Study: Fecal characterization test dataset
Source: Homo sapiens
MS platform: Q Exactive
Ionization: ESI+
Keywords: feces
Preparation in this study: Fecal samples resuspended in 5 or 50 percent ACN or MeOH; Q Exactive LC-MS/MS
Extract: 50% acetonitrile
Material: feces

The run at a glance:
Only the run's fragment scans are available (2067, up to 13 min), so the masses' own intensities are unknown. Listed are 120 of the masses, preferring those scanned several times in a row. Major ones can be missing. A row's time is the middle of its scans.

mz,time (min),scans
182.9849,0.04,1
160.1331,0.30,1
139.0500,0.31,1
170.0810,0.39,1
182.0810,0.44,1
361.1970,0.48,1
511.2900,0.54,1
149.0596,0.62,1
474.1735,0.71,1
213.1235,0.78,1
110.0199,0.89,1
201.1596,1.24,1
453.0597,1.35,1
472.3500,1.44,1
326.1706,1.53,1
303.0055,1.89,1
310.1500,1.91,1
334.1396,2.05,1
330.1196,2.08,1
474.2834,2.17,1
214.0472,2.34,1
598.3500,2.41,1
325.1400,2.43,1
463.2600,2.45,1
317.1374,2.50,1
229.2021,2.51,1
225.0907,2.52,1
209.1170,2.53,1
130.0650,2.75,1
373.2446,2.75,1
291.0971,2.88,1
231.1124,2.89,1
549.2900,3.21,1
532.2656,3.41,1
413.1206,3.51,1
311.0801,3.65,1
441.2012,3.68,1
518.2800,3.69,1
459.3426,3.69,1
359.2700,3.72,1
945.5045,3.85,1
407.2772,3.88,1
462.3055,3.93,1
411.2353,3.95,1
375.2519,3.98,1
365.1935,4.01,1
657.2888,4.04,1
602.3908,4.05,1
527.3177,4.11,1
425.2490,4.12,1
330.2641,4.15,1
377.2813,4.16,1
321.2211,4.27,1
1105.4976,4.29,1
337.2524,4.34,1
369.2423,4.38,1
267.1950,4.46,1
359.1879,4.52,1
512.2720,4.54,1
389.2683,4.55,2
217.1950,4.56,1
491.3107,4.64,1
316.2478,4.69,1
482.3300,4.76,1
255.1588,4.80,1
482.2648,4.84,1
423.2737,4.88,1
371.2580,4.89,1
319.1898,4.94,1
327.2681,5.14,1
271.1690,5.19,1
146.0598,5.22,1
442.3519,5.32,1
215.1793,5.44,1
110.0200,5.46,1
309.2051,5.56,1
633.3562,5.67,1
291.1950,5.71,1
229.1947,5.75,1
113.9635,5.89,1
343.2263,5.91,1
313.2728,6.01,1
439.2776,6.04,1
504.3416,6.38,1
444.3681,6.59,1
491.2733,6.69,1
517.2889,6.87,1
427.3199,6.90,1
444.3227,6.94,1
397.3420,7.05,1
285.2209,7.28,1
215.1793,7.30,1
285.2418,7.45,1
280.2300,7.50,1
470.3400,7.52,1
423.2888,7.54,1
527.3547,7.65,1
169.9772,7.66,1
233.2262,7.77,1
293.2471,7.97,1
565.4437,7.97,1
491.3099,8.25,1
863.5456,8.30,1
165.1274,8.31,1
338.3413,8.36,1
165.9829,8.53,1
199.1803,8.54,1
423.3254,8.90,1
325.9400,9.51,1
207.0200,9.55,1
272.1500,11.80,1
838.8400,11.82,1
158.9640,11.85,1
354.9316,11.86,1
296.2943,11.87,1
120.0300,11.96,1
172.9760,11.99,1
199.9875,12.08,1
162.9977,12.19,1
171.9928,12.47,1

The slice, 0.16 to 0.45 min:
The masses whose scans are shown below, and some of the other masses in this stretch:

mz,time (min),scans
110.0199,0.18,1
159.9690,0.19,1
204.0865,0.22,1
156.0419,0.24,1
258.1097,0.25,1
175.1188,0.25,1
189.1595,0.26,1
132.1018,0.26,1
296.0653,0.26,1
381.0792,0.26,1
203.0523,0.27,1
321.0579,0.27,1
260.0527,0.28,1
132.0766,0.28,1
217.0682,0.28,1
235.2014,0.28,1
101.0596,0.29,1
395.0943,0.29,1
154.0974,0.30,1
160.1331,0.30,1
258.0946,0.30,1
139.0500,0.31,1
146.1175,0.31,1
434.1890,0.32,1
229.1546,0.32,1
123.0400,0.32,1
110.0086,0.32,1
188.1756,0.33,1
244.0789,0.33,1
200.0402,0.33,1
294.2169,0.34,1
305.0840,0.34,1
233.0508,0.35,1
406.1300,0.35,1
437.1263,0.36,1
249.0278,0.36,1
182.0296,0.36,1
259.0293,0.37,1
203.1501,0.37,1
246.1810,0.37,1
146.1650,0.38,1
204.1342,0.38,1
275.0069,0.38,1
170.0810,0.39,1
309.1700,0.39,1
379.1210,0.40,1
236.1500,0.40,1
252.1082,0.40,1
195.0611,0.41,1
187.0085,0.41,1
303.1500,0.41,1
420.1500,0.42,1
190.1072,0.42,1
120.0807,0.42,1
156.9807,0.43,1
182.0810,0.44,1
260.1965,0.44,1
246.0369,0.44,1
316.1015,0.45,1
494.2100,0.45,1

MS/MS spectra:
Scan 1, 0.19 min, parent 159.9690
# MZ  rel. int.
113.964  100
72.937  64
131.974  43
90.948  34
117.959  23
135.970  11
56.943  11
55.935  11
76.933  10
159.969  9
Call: Likely inorganic or metal-containing ion. Confidence 0.80.

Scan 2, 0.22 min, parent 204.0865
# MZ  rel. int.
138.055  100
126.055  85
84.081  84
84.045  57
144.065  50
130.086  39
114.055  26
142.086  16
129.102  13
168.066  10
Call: Tentatively N-acetylglucosamine, CC(=O)NC1C(O)OC(CO)C(O)C1O or a related isomer (C8H15NO6, [M+H-H2O]+). Confidence 0.60. Class: Organooxygen compounds.
Ranked candidates: 37% N-acetylglucosamine, CC(=O)NC1C(O)OC(CO)C(O)C1O as [M+H-H2O]+; 7% CC1=NC2C(O1)OC(CO)C(O)C2O as [M+H]+; 5% N-Acetyl-D-Mannosamine, CC(=O)NC(C=O)C(O)C(O)C(O)CO as [M+H-H2O]+; 51% something else
Peaks: m/z 84.045 C4H6NO+ (C4H8O4 lost); m/z 84.081 C5H10N+ (C3H4O5 lost); m/z 114.055 C5H8NO2+ (C3H6O3 lost); m/z 126.055 C6H8NO2+ (C2H6O3 lost); m/z 130.086 C6H12NO2+ (C2H2O3 lost); m/z 138.055 C7H8NO2+; m/z 142.086 C7H12NO2+ (CH2O3 lost); m/z 144.065 C6H10NO3+ (C2H4O2 lost); m/z 168.066 C8H10NO3+ (2 H2O lost)

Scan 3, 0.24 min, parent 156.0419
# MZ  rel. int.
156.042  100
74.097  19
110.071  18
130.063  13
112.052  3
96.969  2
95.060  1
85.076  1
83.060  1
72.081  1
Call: Neutral losses: CO2 to 112.052, C3H9N to 96.969. Formula: undetermined. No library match.

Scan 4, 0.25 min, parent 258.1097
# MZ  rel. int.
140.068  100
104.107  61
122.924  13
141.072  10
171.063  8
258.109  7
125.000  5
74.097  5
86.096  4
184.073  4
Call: Ion formula C8H21NO6P+; adduct and structure open. Much of the strong signal is not assigned to this ion.

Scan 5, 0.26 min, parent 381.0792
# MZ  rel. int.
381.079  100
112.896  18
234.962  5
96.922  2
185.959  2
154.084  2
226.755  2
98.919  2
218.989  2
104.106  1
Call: Best ion formula, uncertain: C15H18NaO10+. Another ion of the same compound would help confirm this.

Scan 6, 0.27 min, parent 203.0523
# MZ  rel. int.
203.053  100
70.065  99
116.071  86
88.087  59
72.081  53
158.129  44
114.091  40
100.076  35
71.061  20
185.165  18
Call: Fragments with one fitting formula: 71.061 C3H7N2+. Formula: undetermined. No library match.

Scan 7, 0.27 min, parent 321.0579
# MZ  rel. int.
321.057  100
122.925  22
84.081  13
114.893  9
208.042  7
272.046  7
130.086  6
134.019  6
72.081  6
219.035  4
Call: Fragments with one fitting formula: 130.086 C6H12NO2+, 84.081 C5H10N+, 72.081 C4H10N+. Commonly read as 84.081 (lysine or pipecolate immonium), though other structures fit. Formula: undetermined. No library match.

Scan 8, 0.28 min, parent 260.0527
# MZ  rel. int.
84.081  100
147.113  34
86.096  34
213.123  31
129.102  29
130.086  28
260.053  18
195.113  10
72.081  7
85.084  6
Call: Best ion formula, uncertain: C6H15NO8P+. This spectrum alone may not be enough to confirm it. Confidence 0.79.
Ranked candidates for C6H14NO8P [M+H]+: 52% glycero-3-phosphoserine, NC(COP(=O)(O)OCC(O)CO)C(=O)O; 3% NC(COP(=O)(O)OC(CO)CO)C(=O)O; 45% something else
Peaks: m/z 72.081 C4H10N+ (C2H5O8P lost); m/z 84.081 C5H10N+ (CH5O8P lost); m/z 86.096 C5H12N+ (CH3O8P lost); m/z 130.086 C6H12NO2+ (H3O6P lost); m/z 260.053 C6H15NO8P+ precursor

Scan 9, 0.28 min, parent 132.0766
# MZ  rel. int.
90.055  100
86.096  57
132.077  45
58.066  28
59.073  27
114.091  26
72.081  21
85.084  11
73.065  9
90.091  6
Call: Ion C4H10N3O2+, likely [M+H]+ of C4H9N3O2; structure open. Confidence 0.92. Class: Carboxylic acids and derivatives. This scan alone may not settle the call.
Ranked candidates for C4H9N3O2 [M+H]+: 39% Creatine, CN(CC(=O)O)C(=N)N; 8% 2-carbamimidamidopropanoic acid, CC(NC(=N)N)C(=O)O; 53% something else
Peaks: m/z 58.066 C3H8N+ (CH2N2O2 lost); m/z 90.055 C3H8NO2+ (CH2N2 lost); m/z 132.077 C4H10N3O2+ precursor

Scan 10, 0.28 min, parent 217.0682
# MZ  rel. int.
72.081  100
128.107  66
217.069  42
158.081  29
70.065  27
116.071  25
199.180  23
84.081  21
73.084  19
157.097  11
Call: Fragments with one fitting formula: 70.065 C4H8N+. Commonly read as 70.065 (proline immonium), though other structures fit. Formula: undetermined. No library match.

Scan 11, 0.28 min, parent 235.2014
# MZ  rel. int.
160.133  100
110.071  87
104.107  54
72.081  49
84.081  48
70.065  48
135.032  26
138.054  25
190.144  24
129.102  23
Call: Neutral losses: C2H7N to 190.144. Fragments with one fitting formula: 160.133 C8H18NO2+, 104.107 C5H14NO+, 72.081 C4H10N+. Commonly read as 104.107 (choline), though other structures fit. Formula: undetermined. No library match.

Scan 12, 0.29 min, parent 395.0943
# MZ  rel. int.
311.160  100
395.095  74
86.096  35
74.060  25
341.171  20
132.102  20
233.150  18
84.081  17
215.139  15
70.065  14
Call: Fragments with one fitting formula: 132.102 C6H14NO2+, 86.096 C5H12N+, 84.081 C5H10N+, 74.060 C3H8NO+, 70.065 C4H8N+. Commonly read as 86.096 (leucine or isoleucine immonium), 84.081 (lysine or pipecolate immonium), though other structures fit. Formula: undetermined. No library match.

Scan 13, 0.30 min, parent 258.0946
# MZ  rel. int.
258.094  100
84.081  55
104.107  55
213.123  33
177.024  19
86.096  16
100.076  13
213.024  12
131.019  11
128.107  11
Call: Best ion formula, uncertain: C9H17NNaO6+. Another ion of the same compound would help confirm this. Confidence 0.87.
Peaks: m/z 84.081 C5H10N+ (C4H7NaO6 lost); m/z 86.096 C5H12N+ (C4H5NaO6 lost); m/z 100.076 C5H10NO+ (C4H7NaO5 lost); m/z 104.107 C5H14NO+ (C4H3NaO5 lost); m/z 128.107 C7H14NO+ (C2H3NaO5 lost); m/z 258.094 C9H17NNaO6+ precursor

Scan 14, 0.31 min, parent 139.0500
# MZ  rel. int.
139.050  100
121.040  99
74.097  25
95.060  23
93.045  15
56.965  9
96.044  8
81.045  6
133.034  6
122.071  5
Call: [M+H]+ of C6H6N2O2, probably Urocanic acid, O=C(O)C=Cc1cnc[nH]1. Confidence 0.88. Class: Azoles.
Ranked candidates for C6H6N2O2 [M+H]+: 88% Urocanic acid, O=C(O)C=Cc1cnc[nH]1; 4% 2-(1H-pyrimidin-6-ylidene)acetic acid, O=C(O)C=C1C=CN=CN1; 8% something else
Peaks: m/z 81.045 C4H5N2+ (C2H2O2 lost); m/z 93.045 C5H5N2+ (CH2O2 lost); m/z 95.060 C5H7N2+ (CO2 lost); m/z 96.044 C5H6NO+ (HNCO lost); m/z 121.040 C6H5N2O+ (H2O lost); m/z 139.050 C6H7N2O2+ precursor

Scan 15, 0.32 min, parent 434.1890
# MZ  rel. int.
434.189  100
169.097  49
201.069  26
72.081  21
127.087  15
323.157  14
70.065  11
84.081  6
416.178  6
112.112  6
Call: Ion C17H32N5O4S2+, likely [M+H]+ of C17H31N5O4S2; structure open. Confidence 0.87. Class: Carboxylic acids and derivatives.
Peaks: m/z 70.065 C4H8N+; m/z 72.081 C4H10N+; m/z 84.081 C5H10N+; m/z 112.112 C7H14N+; m/z 127.087 C6H11N2O+; m/z 169.097 C8H13N2O2+; m/z 323.157 C12H27N4O2S2+ (C5H5NO2 lost); m/z 416.178 C17H30N5O3S2+ (H2O lost); m/z 434.189 C17H32N5O4S2+ precursor

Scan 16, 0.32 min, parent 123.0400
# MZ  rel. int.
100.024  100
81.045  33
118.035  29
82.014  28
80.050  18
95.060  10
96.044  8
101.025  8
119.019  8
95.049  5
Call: Reads as magnesium adduct ion (MgC4H7N2O+). Confidence 0.89.

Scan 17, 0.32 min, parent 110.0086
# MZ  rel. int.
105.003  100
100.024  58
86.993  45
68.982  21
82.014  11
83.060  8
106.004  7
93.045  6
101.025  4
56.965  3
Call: Reads as magnesium adduct ion (MgC3H4NO2+). Confidence 0.96.

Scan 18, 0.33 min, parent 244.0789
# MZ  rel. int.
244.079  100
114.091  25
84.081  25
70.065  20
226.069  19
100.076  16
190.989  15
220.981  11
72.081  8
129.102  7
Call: Best ion formula, uncertain: C8H15NNaO6+. Another ion of the same compound would help confirm this. Confidence 0.68.
Peaks: m/z 70.065 C4H8N+ (C4H7NaO6 lost); m/z 72.081 C4H10N+ (C4H5NaO6 lost); m/z 84.081 C5H10N+ (C3H5NaO6 lost); m/z 100.076 C5H10NO+ (C3H5NaO5 lost); m/z 114.091 C6H12NO+ (C2H3NaO5 lost); m/z 226.069 C8H13NNaO5+ (H2O lost); m/z 244.079 C8H15NNaO6+ precursor

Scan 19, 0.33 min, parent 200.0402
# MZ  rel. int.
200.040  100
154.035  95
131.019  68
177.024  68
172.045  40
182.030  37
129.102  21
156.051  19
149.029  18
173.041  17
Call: Neutral losses: H2O to 182.030, CO to 172.045, CO2 to 156.051, CH2O2 to 154.035. Formula: undetermined. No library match.

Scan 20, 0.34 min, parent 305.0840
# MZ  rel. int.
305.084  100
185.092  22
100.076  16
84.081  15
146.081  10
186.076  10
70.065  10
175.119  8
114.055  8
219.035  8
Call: Fragments with one fitting formula: 146.081 C6H12NO3+, 114.055 C5H8NO2+, 100.076 C5H10NO+, 84.081 C5H10N+, 70.065 C4H8N+. Commonly read as 84.081 (lysine or pipecolate immonium), 70.065 (proline immonium), though other structures fit. Formula: undetermined. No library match.

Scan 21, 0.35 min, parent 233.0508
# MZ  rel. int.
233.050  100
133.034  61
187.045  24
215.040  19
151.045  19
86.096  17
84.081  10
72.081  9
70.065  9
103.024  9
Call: Neutral losses: H2O to 215.040, CH2O2 to 187.045. Formula: undetermined. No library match.

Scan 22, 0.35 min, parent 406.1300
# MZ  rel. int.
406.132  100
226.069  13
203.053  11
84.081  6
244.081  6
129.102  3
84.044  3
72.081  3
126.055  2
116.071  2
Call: Ion C14H25NNaO11+, likely [M+Na]+ of C14H25NO11; structure open. Confidence 0.95. Class: Organooxygen compounds.
Ranked candidates for C14H25NO11 [M+Na]+: 18% GlcNAcbeta1-3Galbeta, CC(=O)NC1C(OC2C(O)C(O)OC(CO)C2O)OC(CO)C(O)C1O; 6% beta-GalNAc-(1->4)-Gal, CC(=O)NC1C(OC2C(CO)OC(O)C(O)C2O)OC(CO)C(O)C1O; 4% Glycan Lacto-N-biose, CC(=O)NC1C(O)OC(CO)C(O)C1OC1OC(CO)C(O)C(O)C1O; 3% 1D-myo-inositol 2-acetamido-2-deoxy-glucopyranoside, CC(=O)NC1C(OC2C(O)C(O)C(O)C(O)C2O)OC(CO)C(O)C1O; 3% CC(=O)NC1C(CO)OC(O)C(O)C1OC1OC(CO)C(O)C(O)C1O; 66% something else
Peaks: m/z 72.081 C4H10N+; m/z 84.044 C4H6NO+; m/z 84.081 C5H10N+; m/z 116.071 C5H10NO2+; m/z 126.055 C6H8NO2+; m/z 203.053 C6H12NaO6+; m/z 226.069 C8H13NNaO5+ (C6H12O6 lost); m/z 244.081 C10H14NO6+; m/z 406.132 C14H25NNaO11+ precursor

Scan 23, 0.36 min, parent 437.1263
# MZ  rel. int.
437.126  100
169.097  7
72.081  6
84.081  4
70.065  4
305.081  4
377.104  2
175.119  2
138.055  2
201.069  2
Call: Fragments with one fitting formula: 138.055 C7H8NO2+, 84.081 C5H10N+, 72.081 C4H10N+, 70.065 C4H8N+. Commonly read as 84.081 (lysine or pipecolate immonium), 70.065 (proline immonium), though other structures fit. Formula: undetermined. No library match.

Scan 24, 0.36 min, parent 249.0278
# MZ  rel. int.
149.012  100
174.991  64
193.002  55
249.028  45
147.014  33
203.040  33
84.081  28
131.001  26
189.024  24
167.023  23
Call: Fragments with one fitting formula: 84.081 C5H10N+. Commonly read as 84.081 (lysine or pipecolate immonium), though other structures fit. Formula: undetermined. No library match.

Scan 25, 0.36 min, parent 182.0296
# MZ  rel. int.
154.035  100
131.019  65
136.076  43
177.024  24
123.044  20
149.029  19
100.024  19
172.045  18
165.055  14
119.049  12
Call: Neutral losses: CO to 154.035. Formula: undetermined. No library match.

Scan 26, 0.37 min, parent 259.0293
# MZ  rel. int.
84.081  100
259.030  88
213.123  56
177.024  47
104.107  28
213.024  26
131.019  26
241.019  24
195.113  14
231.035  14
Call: Neutral losses: H2O to 241.019, CO to 231.035, CH2O2 to 213.024. Formula: undetermined. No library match.

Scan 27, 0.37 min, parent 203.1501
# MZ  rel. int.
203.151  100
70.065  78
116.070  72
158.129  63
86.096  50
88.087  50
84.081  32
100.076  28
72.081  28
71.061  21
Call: Ion C8H19N4O2+, likely [M+H]+ of C8H18N4O2; structure open. Confidence 0.94. Class: Carboxylic acids and derivatives.
Ranked candidates for C8H18N4O2 [M+H]+: 20% Symmetric dimethylarginine, CN=C(NC)NCCCC(N)C(=O)O; 80% something else
Peaks: m/z 70.065 C4H8N+ (C4H11N3O2 lost); m/z 71.061 C3H7N2+ (C5H12N2O2 lost); m/z 72.081 C4H10N+ (C4H9N3O2 lost); m/z 84.081 C5H10N+ (C3H9N3O2 lost); m/z 86.096 C5H12N+ (C3H7N3O2 lost); m/z 88.087 C3H10N3+ (C5H9NO2 lost); m/z 100.076 C5H10NO+ (C3H9N3O lost); m/z 116.070 C5H10NO2+ (C3H9N3 lost); m/z 158.129 C7H16N3O+ (CH3NO lost); m/z 203.151 C8H19N4O2+ precursor

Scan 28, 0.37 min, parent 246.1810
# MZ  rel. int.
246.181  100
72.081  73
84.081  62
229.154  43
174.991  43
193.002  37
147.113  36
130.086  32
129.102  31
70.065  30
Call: Ion C11H24N3O3+, likely [M+H]+ of C11H23N3O3; structure open. Confidence 0.94. Class: Carboxylic acids and derivatives.
Ranked candidates for C11H23N3O3 [M+H]+: 45% N8-succinylspermidine, NCCCNCCCCNC(=O)CCC(=O)O; 55% something else
Peaks: m/z 70.065 C4H8N+ (C7H16N2O3 lost); m/z 72.081 C4H10N+ (C7H14N2O3 lost); m/z 84.081 C5H10N+ (C6H14N2O3 lost); m/z 129.102 C6H13N2O+ (C5H11NO2 lost); m/z 130.086 C6H12NO2+ (C5H12N2O lost); m/z 147.113 C6H15N2O2+ (C5H9NO lost); m/z 229.154 C11H21N2O3+ (NH3 lost); m/z 246.181 C11H24N3O3+ precursor

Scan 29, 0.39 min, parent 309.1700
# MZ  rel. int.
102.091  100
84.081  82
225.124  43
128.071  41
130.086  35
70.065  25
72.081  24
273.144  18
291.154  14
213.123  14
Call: Fragments with one fitting formula: 130.086 C6H12NO2+, 128.071 C6H10NO2+, 102.091 C5H12NO+, 84.081 C5H10N+, 72.081 C4H10N+, 70.065 C4H8N+. Commonly read as 84.081 (lysine or pipecolate immonium), 70.065 (proline immonium), though other structures fit. Formula: undetermined. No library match.

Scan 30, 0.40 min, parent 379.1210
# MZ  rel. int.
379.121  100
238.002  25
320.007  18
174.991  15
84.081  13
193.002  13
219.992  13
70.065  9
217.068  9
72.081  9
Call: Neutral losses: C6H10O5 to 217.068. Fragments with one fitting formula: 84.081 C5H10N+, 72.081 C4H10N+, 70.065 C4H8N+. Commonly read as 84.081 (lysine or pipecolate immonium), 70.065 (proline immonium), though other structures fit. Formula: undetermined. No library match.

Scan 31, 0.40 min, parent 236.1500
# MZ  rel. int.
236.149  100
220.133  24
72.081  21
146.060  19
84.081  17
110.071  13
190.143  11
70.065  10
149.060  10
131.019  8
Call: Fragments with one fitting formula: 110.071 C5H8N3+, 84.081 C5H10N+, 72.081 C4H10N+, 70.065 C4H8N+. Commonly read as 110.071 (histidine immonium), 84.081 (lysine or pipecolate immonium), 70.065 (proline immonium), though other structures fit. Formula: undetermined. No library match.

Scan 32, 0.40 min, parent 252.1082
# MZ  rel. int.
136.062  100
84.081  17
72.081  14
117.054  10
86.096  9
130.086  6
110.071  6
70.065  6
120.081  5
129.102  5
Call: Tentatively Deoxyadenosine, Nc1ncnc2c1ncn2C1CC(O)C(CO)O1 (C10H13N5O3, [M+H]+). Confidence 0.51.
Ranked candidates for C10H13N5O3 [M+H]+: 51% Deoxyadenosine, Nc1ncnc2c1ncn2C1CC(O)C(CO)O1; 5% 5'-deoxyadenosine, CC1OC(n2cnc3c(N)ncnc32)C(O)C1O; 44% something else
Peaks: m/z 70.065 C4H8N+ (C6H6N4O3 lost); m/z 72.081 C4H10N+ (C6H4N4O3 lost); m/z 84.081 C5H10N+ (C5H4N4O3 lost); m/z 110.071 C5H8N3+ (C5H6N2O3 lost); m/z 117.054 C5H9O3+ (C5H5N5 lost); m/z 120.081 C8H10N+ (C2H4N4O3 lost); m/z 130.086 C6H12NO2+ (C4H2N4O lost); m/z 136.062 C5H6N5+ (C5H8O3 lost)

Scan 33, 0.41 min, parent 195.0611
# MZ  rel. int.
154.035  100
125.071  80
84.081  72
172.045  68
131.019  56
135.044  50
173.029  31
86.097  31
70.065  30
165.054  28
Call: Fragments with one fitting formula: 125.071 C6H9N2O+. Formula: undetermined. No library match.

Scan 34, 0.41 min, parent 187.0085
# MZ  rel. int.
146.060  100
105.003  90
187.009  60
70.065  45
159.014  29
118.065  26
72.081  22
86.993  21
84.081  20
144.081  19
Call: Neutral losses: CO to 159.014. Formula: undetermined. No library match.

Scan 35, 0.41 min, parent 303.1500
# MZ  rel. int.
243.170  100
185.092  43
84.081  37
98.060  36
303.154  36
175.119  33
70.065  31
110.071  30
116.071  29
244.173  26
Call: Fragments with one fitting formula: 116.071 C5H10NO2+, 110.071 C5H8N3+, 98.060 C5H8NO+, 84.081 C5H10N+, 70.065 C4H8N+. Commonly read as 110.071 (histidine immonium), 84.081 (lysine or pipecolate immonium), 70.065 (proline immonium), though other structures fit. Formula: undetermined. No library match.

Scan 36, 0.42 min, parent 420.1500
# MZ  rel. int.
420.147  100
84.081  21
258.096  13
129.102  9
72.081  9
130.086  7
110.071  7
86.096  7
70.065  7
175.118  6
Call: Fragments with one fitting formula: 129.102 C6H13N2O+, 110.071 C5H8N3+, 86.096 C5H12N+, 84.081 C5H10N+, 72.081 C4H10N+, 70.065 C4H8N+. Commonly read as 110.071 (histidine immonium), 86.096 (leucine or isoleucine immonium), 84.081 (lysine or pipecolate immonium), though other structures fit. Formula: undetermined. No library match.

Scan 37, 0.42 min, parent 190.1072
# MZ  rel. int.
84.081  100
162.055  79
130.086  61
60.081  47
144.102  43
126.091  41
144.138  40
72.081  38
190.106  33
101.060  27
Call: Ion formula C8H16NO4+; adduct and structure open. Confidence 1.00.
Peaks: m/z 60.081 C3H10N+ (C5H6O4 lost); m/z 72.081 C4H10N+ (C4H6O4 lost); m/z 84.081 C5H10N+ (C3H6O4 lost); m/z 101.060 C5H9O2+ (C3H7NO2 lost); m/z 126.091 C7H12NO+ (CH2O2 + H2O lost); m/z 130.086 C6H12NO2+ (C2H4O2 lost); m/z 144.102 C7H14NO2+ (CH2O2 lost); m/z 190.106 C8H16NO4+ precursor

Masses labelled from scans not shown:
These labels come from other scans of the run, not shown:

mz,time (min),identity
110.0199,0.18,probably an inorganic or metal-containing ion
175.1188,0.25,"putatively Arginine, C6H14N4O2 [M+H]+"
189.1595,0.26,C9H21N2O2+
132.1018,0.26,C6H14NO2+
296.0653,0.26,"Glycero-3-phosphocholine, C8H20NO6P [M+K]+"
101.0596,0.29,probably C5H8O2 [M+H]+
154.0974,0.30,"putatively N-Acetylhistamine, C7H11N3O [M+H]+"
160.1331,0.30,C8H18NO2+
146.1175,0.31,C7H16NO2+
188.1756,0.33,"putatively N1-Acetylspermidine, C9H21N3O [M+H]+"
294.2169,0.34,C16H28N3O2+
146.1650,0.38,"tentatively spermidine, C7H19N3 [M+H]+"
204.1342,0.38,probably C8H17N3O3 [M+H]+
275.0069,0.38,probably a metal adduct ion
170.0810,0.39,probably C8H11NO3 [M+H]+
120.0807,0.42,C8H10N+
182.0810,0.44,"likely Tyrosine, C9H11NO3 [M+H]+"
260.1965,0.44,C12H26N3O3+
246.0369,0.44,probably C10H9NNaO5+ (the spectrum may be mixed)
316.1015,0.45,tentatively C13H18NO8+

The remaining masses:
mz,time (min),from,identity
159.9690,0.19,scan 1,probably an inorganic or metal-containing ion
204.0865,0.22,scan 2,"tentatively N-acetylglucosamine or an isomer, C8H15NO6 [M+H-H2O]+"
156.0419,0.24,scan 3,unassigned
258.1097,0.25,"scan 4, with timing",probably [M+H]+ of the molecule that gives 296.0653 (Glycero-3-phosphocholine)
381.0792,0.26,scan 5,tentatively C15H18NaO10+
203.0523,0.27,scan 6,unassigned
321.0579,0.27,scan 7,unassigned
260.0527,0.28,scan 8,tentatively C6H15NO8P+
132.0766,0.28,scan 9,probably C4H9N3O2 [M+H]+
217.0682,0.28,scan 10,unassigned
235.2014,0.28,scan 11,unassigned
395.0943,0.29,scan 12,unassigned
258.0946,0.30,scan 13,tentatively C9H17NNaO6+
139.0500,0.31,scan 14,"likely Urocanic acid, C6H6N2O2 [M+H]+"
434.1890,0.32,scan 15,probably C17H31N5O4S2 [M+H]+
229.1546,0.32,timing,probably [M+H-NH3]+ of the molecule that gives 246.1810 (C11H23N3O3)
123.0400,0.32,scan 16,probably a magnesium adduct ion
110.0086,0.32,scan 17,probably a magnesium adduct ion
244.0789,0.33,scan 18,tentatively C8H15NNaO6+
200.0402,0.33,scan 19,unassigned
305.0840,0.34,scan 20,unassigned
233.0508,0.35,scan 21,unassigned
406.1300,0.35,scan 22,probably C14H25NO11 [M+Na]+
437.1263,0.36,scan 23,unassigned
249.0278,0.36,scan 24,unassigned
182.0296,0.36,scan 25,unassigned
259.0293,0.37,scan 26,unassigned
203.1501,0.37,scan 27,probably C8H18N4O2 [M+H]+
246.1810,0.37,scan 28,probably C11H23N3O3 [M+H]+
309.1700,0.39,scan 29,unassigned
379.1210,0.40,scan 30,unassigned
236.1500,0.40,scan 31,unassigned
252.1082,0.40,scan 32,"tentatively Deoxyadenosine, C10H13N5O3 [M+H]+"
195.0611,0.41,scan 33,unassigned
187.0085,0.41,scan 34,unassigned
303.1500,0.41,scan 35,unassigned
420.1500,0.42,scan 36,unassigned
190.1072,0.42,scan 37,C8H16NO4+
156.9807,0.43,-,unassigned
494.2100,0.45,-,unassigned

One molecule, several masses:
- At 0.26 min, 2 masses probably come from one molecule, Glycero-3-phosphocholine (C8H20NO6P): 296.0653 [M+K]+ and 258.1097 [M+H]+.
- At 0.37 min, 2 masses probably come from one molecule, C11H23N3O3: 246.1810 [M+H]+ and 229.1546 [M+H-NH3]+.